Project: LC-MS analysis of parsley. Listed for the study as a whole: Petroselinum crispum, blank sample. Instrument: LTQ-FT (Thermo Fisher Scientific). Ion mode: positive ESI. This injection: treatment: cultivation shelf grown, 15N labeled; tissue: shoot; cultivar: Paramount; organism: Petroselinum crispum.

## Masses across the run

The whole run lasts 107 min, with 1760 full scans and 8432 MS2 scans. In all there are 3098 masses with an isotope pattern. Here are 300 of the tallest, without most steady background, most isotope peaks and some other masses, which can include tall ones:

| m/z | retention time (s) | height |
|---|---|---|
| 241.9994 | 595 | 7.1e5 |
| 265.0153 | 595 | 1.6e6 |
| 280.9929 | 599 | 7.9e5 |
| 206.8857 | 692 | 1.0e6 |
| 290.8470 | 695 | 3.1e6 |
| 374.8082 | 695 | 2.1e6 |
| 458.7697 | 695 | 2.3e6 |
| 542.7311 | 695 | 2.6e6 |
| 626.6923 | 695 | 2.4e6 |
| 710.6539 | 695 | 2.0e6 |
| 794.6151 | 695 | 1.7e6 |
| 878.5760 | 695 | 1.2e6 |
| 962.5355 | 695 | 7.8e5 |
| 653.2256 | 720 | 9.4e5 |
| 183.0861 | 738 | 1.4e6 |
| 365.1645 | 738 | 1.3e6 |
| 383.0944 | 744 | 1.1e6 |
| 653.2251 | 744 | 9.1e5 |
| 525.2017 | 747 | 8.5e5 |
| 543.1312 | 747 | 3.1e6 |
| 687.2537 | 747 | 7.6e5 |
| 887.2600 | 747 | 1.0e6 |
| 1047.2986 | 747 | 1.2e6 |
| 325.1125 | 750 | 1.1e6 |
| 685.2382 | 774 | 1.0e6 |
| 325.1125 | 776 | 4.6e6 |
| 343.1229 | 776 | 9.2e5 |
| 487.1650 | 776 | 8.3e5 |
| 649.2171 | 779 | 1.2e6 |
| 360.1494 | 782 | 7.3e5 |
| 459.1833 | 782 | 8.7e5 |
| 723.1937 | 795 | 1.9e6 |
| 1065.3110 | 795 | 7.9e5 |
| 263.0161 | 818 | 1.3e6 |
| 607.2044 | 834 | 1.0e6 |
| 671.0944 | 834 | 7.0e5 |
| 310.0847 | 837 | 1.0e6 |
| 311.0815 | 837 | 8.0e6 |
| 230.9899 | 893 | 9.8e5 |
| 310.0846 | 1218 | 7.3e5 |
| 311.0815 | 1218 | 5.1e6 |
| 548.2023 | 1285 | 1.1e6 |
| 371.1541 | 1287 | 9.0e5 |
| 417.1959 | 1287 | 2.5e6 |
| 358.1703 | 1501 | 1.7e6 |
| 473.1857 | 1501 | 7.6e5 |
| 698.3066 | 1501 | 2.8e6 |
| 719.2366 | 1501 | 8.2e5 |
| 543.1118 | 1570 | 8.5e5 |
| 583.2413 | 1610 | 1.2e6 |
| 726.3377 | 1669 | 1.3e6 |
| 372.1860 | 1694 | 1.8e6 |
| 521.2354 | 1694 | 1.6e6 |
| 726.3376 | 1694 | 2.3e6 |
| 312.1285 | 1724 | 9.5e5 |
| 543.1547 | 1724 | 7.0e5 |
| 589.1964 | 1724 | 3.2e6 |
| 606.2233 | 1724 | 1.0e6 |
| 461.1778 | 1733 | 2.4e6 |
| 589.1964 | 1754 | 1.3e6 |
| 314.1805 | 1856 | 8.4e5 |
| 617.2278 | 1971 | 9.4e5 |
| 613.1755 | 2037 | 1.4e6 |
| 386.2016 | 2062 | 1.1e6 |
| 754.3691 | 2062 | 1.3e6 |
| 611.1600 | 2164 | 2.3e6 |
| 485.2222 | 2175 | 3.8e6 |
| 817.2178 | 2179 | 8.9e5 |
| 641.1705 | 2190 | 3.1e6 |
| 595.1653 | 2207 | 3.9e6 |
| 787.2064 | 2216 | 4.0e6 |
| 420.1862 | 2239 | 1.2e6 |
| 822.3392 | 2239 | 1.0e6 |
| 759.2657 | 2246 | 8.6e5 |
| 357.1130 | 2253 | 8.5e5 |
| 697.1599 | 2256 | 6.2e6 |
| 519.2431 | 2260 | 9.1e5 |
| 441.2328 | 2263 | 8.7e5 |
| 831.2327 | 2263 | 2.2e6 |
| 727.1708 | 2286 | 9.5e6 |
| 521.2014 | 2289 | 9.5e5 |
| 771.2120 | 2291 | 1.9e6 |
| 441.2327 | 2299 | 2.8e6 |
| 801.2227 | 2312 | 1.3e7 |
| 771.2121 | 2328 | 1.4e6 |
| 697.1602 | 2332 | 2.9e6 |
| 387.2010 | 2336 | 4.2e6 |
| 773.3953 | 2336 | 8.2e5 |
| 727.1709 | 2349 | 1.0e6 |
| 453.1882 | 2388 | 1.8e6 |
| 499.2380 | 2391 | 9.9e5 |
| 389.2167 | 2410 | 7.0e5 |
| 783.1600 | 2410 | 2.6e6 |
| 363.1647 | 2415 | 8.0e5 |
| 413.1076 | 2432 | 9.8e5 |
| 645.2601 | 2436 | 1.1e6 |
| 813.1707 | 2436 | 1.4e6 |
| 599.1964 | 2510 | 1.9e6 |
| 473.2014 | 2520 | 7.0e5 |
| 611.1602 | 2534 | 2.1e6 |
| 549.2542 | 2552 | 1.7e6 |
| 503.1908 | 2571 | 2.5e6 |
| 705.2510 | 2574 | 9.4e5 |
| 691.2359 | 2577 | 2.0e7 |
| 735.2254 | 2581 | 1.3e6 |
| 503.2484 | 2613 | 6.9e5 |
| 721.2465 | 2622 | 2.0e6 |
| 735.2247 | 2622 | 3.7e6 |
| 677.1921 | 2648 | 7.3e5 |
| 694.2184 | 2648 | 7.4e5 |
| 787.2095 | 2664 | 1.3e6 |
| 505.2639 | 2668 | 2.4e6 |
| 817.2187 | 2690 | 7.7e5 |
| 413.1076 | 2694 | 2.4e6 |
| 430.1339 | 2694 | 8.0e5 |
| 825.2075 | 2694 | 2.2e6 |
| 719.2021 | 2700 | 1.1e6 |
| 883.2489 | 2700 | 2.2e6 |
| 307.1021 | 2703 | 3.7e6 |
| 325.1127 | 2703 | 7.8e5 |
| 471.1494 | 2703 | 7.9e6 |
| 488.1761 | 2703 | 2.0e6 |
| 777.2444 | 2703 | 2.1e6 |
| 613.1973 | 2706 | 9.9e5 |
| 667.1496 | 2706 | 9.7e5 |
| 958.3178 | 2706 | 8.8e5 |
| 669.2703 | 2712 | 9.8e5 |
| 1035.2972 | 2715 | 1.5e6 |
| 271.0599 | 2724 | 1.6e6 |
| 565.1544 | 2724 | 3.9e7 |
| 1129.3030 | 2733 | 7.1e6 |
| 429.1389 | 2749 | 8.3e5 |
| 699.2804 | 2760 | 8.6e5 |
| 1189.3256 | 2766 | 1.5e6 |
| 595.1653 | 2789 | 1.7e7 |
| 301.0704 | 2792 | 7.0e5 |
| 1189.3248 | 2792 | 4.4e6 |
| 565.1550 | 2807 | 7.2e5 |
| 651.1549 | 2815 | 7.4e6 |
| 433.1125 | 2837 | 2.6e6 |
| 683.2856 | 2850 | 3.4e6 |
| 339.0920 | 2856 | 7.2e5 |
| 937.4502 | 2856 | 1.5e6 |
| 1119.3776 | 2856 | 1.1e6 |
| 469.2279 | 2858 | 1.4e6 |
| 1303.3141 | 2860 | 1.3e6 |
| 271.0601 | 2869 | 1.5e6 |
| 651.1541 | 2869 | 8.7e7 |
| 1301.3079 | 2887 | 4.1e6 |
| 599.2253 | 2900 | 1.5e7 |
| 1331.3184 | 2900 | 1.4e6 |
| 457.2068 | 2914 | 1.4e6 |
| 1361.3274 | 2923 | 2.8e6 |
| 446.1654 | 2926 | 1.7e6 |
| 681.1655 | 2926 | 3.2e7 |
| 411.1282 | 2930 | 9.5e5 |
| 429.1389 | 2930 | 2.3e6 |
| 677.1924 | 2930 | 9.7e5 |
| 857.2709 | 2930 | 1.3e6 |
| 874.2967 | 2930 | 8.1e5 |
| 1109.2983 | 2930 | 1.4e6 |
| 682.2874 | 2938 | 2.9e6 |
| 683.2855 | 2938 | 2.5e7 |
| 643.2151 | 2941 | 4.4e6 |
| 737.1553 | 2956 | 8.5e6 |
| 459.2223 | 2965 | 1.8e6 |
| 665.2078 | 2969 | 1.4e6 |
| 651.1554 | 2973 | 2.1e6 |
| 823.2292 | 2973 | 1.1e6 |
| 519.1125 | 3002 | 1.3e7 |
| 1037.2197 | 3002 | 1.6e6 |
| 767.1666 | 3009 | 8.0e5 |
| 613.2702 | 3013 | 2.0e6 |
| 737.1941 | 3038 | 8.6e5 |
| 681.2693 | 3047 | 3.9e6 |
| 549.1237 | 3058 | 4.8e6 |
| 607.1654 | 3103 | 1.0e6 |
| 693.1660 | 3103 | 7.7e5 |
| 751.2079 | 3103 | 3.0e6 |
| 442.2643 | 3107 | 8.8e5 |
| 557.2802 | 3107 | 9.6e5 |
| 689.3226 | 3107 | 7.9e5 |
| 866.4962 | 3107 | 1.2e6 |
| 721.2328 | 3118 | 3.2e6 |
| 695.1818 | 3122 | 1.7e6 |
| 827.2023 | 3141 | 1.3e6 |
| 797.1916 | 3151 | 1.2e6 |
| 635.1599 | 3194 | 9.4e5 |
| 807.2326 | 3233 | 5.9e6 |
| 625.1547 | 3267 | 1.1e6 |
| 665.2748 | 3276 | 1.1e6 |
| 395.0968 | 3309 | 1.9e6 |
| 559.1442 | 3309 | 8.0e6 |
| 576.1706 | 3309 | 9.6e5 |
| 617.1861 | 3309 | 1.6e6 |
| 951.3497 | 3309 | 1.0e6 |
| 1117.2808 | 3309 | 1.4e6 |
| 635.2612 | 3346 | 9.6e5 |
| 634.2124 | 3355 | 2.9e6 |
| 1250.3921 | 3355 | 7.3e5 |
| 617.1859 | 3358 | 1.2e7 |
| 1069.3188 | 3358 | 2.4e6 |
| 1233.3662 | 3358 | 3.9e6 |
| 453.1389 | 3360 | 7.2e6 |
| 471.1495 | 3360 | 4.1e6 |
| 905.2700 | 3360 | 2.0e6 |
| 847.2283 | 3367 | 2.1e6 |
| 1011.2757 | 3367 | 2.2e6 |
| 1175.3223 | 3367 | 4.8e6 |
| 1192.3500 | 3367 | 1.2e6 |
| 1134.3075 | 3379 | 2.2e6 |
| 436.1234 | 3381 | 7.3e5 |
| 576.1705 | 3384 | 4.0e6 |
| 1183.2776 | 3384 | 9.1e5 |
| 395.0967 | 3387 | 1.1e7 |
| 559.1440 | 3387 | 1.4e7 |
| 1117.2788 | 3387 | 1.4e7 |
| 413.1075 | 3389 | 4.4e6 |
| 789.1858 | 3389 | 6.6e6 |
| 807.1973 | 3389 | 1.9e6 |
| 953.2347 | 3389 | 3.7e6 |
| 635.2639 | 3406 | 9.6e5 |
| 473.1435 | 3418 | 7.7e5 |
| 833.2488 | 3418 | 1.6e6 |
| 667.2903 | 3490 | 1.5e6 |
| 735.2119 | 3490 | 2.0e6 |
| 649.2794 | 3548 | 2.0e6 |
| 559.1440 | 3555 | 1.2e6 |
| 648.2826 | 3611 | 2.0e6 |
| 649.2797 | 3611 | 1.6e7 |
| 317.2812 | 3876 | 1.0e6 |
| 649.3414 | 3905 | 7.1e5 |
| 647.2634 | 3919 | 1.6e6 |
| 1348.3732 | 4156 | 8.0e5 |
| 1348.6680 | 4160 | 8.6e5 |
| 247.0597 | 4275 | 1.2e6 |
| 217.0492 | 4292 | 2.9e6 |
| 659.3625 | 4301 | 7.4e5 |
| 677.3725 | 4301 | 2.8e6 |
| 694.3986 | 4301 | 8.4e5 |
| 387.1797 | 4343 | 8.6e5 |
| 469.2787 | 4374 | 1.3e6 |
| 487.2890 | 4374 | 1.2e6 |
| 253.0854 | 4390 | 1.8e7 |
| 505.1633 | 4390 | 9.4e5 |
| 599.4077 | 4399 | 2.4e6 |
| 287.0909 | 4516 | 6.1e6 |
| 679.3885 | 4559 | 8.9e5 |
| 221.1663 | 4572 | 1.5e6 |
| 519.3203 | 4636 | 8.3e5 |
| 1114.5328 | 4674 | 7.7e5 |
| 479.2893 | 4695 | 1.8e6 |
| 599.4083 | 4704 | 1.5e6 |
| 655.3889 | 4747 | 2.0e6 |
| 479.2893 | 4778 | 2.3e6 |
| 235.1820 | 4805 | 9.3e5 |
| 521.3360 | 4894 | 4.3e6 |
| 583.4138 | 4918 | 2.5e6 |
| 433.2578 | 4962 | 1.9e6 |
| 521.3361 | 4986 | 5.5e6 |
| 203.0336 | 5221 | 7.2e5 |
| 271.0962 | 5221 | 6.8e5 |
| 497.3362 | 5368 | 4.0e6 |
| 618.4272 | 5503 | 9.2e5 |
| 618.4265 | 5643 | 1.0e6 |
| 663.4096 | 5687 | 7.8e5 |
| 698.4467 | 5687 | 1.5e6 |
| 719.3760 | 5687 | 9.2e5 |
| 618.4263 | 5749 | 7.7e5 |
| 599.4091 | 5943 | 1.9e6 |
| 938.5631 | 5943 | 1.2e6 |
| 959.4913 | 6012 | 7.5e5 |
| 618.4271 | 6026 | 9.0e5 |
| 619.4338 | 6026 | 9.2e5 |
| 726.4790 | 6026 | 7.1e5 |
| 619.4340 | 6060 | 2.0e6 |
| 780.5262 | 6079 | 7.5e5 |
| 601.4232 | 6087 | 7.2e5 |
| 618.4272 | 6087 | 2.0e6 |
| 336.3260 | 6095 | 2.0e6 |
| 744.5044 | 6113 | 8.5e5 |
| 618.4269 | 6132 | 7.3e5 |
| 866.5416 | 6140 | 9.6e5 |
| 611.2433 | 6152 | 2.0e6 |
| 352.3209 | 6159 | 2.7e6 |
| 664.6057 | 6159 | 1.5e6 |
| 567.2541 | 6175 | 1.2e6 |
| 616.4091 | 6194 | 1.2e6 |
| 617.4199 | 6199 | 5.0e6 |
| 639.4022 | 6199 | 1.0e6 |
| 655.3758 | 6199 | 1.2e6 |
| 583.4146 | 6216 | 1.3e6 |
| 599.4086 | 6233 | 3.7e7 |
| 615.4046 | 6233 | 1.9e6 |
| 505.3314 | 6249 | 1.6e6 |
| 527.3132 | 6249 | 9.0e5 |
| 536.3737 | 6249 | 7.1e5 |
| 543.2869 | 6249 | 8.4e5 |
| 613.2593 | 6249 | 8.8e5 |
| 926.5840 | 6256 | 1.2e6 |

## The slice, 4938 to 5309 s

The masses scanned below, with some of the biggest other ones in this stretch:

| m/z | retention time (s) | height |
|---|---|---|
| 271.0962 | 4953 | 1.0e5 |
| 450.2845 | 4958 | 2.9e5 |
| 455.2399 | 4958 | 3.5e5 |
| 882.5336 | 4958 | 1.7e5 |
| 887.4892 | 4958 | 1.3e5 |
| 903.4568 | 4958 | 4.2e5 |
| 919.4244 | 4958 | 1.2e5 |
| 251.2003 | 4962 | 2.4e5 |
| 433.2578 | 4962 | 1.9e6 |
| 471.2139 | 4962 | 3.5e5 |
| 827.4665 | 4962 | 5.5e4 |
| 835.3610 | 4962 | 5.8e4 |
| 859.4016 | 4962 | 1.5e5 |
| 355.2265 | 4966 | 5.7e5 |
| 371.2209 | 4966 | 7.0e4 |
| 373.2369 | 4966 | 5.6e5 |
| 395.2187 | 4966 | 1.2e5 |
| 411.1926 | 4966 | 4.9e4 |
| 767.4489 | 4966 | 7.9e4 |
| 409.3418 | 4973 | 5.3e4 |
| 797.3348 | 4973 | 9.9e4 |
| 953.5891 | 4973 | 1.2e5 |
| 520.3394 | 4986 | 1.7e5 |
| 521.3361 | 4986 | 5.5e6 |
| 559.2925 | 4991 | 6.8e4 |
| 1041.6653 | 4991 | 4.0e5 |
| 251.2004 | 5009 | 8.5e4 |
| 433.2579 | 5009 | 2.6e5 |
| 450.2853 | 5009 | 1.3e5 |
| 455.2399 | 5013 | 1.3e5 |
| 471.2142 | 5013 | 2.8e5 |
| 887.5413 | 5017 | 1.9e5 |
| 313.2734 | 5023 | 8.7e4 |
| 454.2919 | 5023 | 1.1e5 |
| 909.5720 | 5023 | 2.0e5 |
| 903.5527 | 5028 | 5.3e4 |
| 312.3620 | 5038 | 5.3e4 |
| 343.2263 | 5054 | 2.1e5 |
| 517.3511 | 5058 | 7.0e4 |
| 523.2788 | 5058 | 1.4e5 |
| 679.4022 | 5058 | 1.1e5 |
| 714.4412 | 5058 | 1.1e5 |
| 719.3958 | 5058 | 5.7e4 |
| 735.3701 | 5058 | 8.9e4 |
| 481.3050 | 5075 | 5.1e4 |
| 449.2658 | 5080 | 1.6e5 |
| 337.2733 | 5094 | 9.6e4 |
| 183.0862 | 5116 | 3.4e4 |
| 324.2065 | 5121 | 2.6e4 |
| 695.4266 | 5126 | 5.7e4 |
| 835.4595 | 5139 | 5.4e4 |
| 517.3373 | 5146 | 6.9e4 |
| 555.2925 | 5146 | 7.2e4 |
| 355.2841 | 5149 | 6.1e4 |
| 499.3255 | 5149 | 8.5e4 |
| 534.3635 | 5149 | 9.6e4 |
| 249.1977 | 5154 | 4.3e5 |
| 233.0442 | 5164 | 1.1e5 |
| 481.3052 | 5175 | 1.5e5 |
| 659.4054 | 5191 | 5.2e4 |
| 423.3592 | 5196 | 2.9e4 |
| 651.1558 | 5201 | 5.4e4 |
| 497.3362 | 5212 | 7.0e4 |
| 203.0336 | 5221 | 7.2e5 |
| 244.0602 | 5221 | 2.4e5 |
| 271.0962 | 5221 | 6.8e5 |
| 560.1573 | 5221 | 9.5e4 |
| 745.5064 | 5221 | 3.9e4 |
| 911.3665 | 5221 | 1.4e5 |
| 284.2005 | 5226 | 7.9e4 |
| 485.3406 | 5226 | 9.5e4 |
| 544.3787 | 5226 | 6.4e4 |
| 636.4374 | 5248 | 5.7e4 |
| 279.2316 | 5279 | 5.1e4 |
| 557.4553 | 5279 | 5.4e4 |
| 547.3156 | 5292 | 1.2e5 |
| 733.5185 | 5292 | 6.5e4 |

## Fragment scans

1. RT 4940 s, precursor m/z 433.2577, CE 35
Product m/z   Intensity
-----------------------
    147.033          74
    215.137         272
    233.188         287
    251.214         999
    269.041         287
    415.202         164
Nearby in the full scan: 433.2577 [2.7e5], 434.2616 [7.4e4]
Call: Tentative composition C25H37O6+. This scan alone may not settle the call. Some main peaks are unassigned, so the spectrum may be mixed.

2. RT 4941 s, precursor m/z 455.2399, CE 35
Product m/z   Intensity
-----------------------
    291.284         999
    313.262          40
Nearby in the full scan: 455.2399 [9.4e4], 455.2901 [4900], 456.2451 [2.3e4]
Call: Appears at about the same time as scan 1, and the two masses fit one molecule, C25H36O6, as [M+H]+ there and [M+Na]+ here. That would make the ion C25H36NaO6+.

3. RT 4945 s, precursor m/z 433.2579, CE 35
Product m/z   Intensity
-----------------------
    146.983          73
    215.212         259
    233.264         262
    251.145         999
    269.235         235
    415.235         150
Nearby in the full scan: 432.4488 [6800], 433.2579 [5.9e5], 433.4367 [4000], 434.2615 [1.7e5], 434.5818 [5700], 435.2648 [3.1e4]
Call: Tentative composition C25H37O6+. This scan alone may not settle the call. Some main peaks are unassigned, so the spectrum may be mixed.

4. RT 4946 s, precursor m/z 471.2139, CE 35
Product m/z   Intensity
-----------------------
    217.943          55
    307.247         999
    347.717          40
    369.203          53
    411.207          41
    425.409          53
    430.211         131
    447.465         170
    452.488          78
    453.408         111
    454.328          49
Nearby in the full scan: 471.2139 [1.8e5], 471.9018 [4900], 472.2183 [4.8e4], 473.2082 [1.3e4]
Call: Appears at about the same time as scan 1, and the two masses fit one molecule, C25H36O6, as [M+H]+ there and [M+K]+ here. The ion is then C25H36KO6+.

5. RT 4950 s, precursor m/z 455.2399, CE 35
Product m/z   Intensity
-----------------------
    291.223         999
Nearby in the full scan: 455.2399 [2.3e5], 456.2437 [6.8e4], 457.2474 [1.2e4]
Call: Elutes with scan 1, and together they fit one molecule, C25H36O6, as [M+H]+ there and [M+Na]+ here. The ion is then C25H36NaO6+.

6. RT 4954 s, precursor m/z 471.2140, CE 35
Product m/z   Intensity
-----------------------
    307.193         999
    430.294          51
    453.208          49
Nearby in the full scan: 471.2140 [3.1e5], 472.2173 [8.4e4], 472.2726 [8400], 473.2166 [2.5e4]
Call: This mass peaks at the same time as that of scan 1, and together they fit one molecule, C25H36O6, as [M+H]+ there and [M+K]+ here. That would make the ion C25H36KO6+.

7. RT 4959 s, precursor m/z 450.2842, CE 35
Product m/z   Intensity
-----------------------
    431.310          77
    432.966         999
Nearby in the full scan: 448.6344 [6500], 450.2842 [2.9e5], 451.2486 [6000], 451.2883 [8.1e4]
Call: Tentative composition C25H40NO6+. This ion alone may not settle the call. Some main peaks are unassigned, so the spectrum may be mixed.

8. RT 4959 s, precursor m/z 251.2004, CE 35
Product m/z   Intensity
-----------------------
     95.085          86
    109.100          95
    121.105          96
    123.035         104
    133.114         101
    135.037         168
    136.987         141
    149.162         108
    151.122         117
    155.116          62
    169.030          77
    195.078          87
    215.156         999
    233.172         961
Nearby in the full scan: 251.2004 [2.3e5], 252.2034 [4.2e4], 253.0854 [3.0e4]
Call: Tentative composition C16H27O2+. This spectrum alone may not be enough to confirm it. Some main peaks are unassigned, so the spectrum may be mixed.

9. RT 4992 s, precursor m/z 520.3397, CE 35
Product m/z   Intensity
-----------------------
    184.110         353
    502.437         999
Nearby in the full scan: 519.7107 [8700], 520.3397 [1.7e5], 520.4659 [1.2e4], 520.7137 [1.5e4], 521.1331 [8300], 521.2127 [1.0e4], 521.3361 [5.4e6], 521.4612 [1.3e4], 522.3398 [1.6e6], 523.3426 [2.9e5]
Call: Tentative composition C26H51NO7P+. This scan alone may not settle the call. Some main peaks are unassigned, so the spectrum may be mixed.

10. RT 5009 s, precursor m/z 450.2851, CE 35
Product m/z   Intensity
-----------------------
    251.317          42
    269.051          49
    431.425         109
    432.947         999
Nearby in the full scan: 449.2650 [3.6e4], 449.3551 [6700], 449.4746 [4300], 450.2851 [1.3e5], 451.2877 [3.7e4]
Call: Tentative composition C25H40NO6+. Some main peaks are unassigned, so the spectrum may be mixed.

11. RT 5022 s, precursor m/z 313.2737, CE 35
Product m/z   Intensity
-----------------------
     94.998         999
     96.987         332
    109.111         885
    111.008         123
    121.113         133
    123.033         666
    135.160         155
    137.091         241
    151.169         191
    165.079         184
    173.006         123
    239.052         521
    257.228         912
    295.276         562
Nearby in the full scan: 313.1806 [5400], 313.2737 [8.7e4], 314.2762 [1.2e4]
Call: Tentative composition C19H37O3+. This scan alone may not settle the call. Some main peaks are unassigned, so the spectrum may be mixed.

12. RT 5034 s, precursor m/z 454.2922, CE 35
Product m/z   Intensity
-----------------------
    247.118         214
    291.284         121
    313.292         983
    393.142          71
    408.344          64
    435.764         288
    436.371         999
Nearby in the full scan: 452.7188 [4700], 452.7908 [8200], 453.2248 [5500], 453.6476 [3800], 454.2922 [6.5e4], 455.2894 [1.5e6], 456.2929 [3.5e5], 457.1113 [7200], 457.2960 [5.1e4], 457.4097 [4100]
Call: Tentative composition C21H45NO7P+.

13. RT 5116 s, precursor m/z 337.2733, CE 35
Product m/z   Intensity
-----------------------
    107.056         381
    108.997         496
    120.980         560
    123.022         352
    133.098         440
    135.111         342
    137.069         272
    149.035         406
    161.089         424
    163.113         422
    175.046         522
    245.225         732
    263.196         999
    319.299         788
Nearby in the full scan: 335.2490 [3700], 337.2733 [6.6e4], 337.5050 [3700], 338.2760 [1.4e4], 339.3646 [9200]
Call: Tentative composition C21H37O3+. Some main peaks are unassigned, so the spectrum may be mixed.

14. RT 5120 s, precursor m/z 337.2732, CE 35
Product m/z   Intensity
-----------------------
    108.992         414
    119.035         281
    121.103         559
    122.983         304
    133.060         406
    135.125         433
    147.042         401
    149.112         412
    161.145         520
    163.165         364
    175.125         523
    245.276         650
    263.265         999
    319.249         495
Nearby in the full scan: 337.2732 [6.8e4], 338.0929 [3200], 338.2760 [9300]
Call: Tentative composition C21H37O3+. This scan alone may not settle the call. Some main peaks are unassigned, so the spectrum may be mixed.

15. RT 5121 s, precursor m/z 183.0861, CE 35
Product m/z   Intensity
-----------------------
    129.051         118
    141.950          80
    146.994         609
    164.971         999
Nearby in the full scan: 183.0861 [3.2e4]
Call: Tentative composition C6H15O6+. Some main peaks are unassigned, so the spectrum may be mixed.

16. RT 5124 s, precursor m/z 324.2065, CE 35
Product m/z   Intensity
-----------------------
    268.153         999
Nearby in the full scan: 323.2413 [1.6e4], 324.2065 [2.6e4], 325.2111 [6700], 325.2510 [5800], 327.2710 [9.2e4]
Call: Composition C20H26N3O+; not identified further. This scan alone may not settle the call. Some main peaks are unassigned, so the spectrum may be mixed.

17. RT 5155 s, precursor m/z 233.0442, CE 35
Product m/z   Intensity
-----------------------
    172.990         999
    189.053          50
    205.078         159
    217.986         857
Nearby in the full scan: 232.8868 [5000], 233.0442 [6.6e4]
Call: Reads as inorganic or metal-containing ion. This scan alone may not settle the call. (p = 0.78)

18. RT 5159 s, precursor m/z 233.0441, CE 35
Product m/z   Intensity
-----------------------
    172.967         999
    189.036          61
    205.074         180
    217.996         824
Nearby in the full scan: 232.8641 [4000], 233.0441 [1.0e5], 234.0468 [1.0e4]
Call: Reads as inorganic or metal-containing ion. This scan alone may not settle the call. (p = 0.78)

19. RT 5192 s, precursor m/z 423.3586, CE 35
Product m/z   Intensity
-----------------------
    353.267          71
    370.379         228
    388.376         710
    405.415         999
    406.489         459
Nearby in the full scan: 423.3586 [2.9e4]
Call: Tentative composition C25H47N2O3+. This scan alone may not settle the call. Some main peaks are unassigned, so the spectrum may be mixed.

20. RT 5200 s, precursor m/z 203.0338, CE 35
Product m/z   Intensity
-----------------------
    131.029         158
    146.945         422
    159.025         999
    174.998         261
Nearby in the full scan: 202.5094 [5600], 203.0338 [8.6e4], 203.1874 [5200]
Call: Composition C11H7O4+; not identified further. This scan alone may not settle the call. Some main peaks are unassigned, so the spectrum may be mixed.

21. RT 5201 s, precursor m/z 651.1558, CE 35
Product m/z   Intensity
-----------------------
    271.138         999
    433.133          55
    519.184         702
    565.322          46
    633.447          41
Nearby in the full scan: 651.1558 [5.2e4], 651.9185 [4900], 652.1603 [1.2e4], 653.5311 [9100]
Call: Candidate ion formulas, none certain: C29H31O17+ 0.90. The first would be C29H30O17 as [M+H]+. Under C29H31O17+: assigned product ions: 519.184 C26H31O11+, 433.133 C18H25O12+.

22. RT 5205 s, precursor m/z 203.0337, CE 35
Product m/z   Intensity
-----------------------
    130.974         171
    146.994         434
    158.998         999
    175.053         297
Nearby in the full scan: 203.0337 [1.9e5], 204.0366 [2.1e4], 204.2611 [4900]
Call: Composition C11H7O4+; not identified further. This scan alone may not settle the call. Some main peaks are unassigned, so the spectrum may be mixed.

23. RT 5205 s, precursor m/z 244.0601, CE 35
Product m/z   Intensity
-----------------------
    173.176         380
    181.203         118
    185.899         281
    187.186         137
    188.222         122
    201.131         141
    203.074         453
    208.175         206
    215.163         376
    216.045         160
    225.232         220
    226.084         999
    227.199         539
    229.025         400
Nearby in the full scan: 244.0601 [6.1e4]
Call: Tentative composition C13H10NO4+. This ion alone may not settle the call. Some main peaks are unassigned, so the spectrum may be mixed.

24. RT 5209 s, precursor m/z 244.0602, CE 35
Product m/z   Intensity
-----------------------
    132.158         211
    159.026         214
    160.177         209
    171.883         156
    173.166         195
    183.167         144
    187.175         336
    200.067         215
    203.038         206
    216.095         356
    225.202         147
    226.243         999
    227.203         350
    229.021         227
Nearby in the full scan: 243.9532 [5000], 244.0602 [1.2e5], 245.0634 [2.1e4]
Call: Composition C13H10NO4+; not identified further. This ion alone may not settle the call. Some main peaks are unassigned, so the spectrum may be mixed.

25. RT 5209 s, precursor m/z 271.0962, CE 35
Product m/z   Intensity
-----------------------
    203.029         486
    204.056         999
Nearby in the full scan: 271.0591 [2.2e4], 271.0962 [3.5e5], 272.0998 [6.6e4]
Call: Tentative composition C16H15O4+. (p = 0.68). Class: Coumarins and derivatives.
Ranked candidates for C16H14O4 [M+H]+: Imperatorin, CC(C)=CCOc1c2occc2cc2ccc(=O)oc12 (0.26) | isoimperatorin, CC(C)=CCOc1c2ccoc2cc2oc(=O)ccc12 (0.12) | none of these (0.62)
Fragment ions: 204.056: C15H8O+•

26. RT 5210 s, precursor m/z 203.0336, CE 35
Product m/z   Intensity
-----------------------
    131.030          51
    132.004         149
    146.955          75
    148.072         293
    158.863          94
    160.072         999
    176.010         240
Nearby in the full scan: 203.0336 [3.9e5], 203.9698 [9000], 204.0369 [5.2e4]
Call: Composition C11H7O4+; not identified further. This scan alone may not settle the call. Some main peaks are unassigned, so the spectrum may be mixed.

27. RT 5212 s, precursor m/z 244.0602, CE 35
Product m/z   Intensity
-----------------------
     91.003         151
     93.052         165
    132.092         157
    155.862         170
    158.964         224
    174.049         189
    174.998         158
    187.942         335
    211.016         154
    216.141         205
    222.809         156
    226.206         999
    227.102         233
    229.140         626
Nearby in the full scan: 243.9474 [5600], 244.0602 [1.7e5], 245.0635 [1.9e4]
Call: Composition C13H10NO4+; not identified further. This ion alone may not settle the call. Some main peaks are unassigned, so the spectrum may be mixed.

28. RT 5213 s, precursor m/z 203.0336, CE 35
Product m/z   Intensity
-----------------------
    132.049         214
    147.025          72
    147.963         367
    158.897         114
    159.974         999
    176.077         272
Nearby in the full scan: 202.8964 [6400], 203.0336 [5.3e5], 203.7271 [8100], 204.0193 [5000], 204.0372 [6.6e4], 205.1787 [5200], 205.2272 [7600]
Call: Composition C11H7O4+; not identified further. This scan alone may not settle the call. Some main peaks are unassigned, so the spectrum may be mixed.

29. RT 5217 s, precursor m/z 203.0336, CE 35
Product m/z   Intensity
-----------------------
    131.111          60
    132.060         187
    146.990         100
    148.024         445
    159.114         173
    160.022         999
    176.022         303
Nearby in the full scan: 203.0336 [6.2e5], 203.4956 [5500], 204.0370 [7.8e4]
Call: Composition C11H7O4+; not identified further. This scan alone may not settle the call. Some main peaks are unassigned, so the spectrum may be mixed.

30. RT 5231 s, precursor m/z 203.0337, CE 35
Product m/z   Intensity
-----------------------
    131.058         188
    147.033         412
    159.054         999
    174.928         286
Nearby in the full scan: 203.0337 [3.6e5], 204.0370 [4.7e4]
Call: Tentative composition C11H7O4+. This scan alone may not settle the call. Some main peaks are unassigned, so the spectrum may be mixed.

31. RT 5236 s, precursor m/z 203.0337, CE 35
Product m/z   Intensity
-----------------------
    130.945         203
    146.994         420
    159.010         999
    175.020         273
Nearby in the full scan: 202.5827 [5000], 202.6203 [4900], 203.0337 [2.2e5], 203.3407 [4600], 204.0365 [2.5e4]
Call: Tentative composition C11H7O4+. This scan alone may not settle the call. Some main peaks are unassigned, so the spectrum may be mixed.

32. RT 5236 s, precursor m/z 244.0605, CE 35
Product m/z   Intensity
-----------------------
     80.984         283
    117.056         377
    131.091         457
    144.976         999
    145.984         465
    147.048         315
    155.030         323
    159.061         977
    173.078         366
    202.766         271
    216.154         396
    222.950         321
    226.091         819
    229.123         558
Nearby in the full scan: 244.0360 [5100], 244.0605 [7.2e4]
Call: Tentative composition C13H10NO4+. This ion alone may not settle the call. Some main peaks are unassigned, so the spectrum may be mixed.

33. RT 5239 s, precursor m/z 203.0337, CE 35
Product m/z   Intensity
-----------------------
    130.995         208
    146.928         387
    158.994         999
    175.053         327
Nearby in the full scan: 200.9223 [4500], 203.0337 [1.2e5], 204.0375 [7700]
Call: Tentative composition C11H7O4+. This scan alone may not settle the call. Some main peaks are unassigned, so the spectrum may be mixed.

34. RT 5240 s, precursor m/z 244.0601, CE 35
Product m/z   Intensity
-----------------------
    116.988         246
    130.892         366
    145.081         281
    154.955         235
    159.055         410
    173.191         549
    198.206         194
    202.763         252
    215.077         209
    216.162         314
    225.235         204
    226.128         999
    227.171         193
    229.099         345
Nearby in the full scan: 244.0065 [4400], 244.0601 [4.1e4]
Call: Tentative composition C13H10NO4+. This ion alone may not settle the call. Some main peaks are unassigned, so the spectrum may be mixed.

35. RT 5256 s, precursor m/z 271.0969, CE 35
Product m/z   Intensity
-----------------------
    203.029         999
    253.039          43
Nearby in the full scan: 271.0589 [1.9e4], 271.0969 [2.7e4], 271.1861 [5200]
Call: Composition C16H15O4+; not identified further. This scan alone may not settle the call. Some main peaks are unassigned, so the spectrum may be mixed.

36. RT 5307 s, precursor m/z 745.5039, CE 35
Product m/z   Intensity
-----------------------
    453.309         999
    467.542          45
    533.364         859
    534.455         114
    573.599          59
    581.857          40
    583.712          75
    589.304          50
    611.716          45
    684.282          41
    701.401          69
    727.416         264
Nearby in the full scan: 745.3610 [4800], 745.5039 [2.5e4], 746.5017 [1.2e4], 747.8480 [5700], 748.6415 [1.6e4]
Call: Candidate ion formulas, none certain: C39H75N2O7P2+ 0.16.

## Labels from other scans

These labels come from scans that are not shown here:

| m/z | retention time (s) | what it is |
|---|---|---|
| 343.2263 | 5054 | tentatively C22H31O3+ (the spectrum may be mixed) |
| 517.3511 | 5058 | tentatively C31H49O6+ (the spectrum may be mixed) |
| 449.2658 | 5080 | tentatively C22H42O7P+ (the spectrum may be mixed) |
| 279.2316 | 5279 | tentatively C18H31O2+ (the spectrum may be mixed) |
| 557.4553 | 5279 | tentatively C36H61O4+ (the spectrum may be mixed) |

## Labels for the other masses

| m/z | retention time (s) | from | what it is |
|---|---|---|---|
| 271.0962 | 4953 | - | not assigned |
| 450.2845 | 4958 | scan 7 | tentatively C25H40NO6+ (the spectrum may be mixed) |
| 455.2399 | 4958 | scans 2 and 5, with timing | probably [M+Na]+ of the molecule that gives 433.2578 (tentatively C25H36O6) |
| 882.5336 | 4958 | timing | probably [2M+NH4]+ of the molecule that gives 433.2578 (tentatively C25H36O6) |
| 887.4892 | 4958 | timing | probably [2M+Na]+ of the molecule that gives 433.2578 (tentatively C25H36O6) |
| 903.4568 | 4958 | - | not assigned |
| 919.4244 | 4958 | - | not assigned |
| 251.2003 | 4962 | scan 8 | tentatively C16H27O2+ (the spectrum may be mixed) |
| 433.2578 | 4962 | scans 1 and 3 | tentatively C25H37O6+ (the spectrum may be mixed), which with 455.2399, 471.2139, 887.4892 and 882.5336 fits [M+H]+ of C25H36O6 |
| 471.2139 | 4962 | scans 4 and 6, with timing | probably [M+K]+ of the molecule that gives 433.2578 (tentatively C25H36O6) |
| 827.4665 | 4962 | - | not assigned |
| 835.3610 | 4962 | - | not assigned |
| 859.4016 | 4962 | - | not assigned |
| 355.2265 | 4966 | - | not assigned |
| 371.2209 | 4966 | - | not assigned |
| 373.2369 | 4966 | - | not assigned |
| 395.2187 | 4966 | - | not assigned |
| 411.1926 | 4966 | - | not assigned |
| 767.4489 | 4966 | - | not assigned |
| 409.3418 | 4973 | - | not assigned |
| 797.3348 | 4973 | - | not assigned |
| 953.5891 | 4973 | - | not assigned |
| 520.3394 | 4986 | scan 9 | tentatively C26H51NO7P+ (the spectrum may be mixed) |
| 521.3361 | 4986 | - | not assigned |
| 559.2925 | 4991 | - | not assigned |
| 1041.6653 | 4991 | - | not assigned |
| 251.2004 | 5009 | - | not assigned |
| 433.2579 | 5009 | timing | probably [M+H]+ of the molecule that gives 450.2853 (tentatively C25H36O6) |
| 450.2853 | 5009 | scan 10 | tentatively C25H40NO6+ (the spectrum may be mixed), which with 433.2579, 455.2399 and 471.2142 fits [M+NH4]+ of C25H36O6 |
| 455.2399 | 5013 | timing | probably [M+Na]+ of the molecule that gives 450.2853 (tentatively C25H36O6) |
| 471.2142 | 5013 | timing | probably [M+K]+ of the molecule that gives 450.2853 (tentatively C25H36O6) |
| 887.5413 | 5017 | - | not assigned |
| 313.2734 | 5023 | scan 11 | tentatively C19H37O3+ (the spectrum may be mixed) |
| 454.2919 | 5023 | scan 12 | tentatively C21H45NO7P+ |
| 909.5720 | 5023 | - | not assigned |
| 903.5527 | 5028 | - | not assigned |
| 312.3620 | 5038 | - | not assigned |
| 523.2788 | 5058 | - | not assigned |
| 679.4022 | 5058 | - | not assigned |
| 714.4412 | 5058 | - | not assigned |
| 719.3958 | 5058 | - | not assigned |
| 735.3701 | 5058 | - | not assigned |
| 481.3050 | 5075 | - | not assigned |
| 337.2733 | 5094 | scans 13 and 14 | tentatively C21H37O3+ (the spectrum may be mixed) |
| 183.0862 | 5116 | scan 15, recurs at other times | tentatively C6H15O6+ (the spectrum may be mixed) (perhaps background, or a peak's tail) |
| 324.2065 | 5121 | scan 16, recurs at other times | probably C20H26N3O+ (the spectrum may be mixed) (perhaps background, or a peak's tail) |
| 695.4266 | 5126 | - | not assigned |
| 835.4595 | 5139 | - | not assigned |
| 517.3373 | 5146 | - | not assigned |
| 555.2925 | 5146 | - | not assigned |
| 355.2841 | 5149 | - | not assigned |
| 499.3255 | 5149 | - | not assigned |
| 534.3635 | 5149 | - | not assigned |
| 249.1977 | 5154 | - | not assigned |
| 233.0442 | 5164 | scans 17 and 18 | probably an inorganic or metal-containing ion |
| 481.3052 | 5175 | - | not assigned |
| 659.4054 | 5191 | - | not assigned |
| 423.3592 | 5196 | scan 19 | tentatively C25H47N2O3+ (the spectrum may be mixed) |
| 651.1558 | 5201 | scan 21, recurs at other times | not assigned (perhaps background, or a peak's tail) |
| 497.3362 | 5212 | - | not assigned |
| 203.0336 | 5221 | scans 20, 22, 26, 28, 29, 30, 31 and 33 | probably C11H7O4+ (the spectrum may be mixed) |
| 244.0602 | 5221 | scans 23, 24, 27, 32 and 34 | tentatively C13H10NO4+ (the spectrum may be mixed) |
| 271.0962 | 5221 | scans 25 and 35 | tentatively C16H15O4+ |
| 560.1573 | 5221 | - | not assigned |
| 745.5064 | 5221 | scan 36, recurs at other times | not assigned (perhaps background, or a peak's tail) |
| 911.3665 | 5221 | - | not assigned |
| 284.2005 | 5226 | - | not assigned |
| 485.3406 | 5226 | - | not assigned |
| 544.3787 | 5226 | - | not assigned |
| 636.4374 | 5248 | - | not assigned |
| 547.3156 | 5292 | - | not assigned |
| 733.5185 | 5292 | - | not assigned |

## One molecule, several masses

- At 4962 s, 5 masses probably come from one molecule, C25H36O6: 433.2578 [M+H]+, 455.2399 [M+Na]+, 471.2139 [M+K]+, 887.4892 [2M+Na]+ and 882.5336 [2M+NH4]+.
- At 5009 s, 4 masses probably come from one molecule, C25H36O6: 450.2853 [M+NH4]+, 433.2579 [M+H]+, 455.2399 [M+Na]+ and 471.2142 [M+K]+.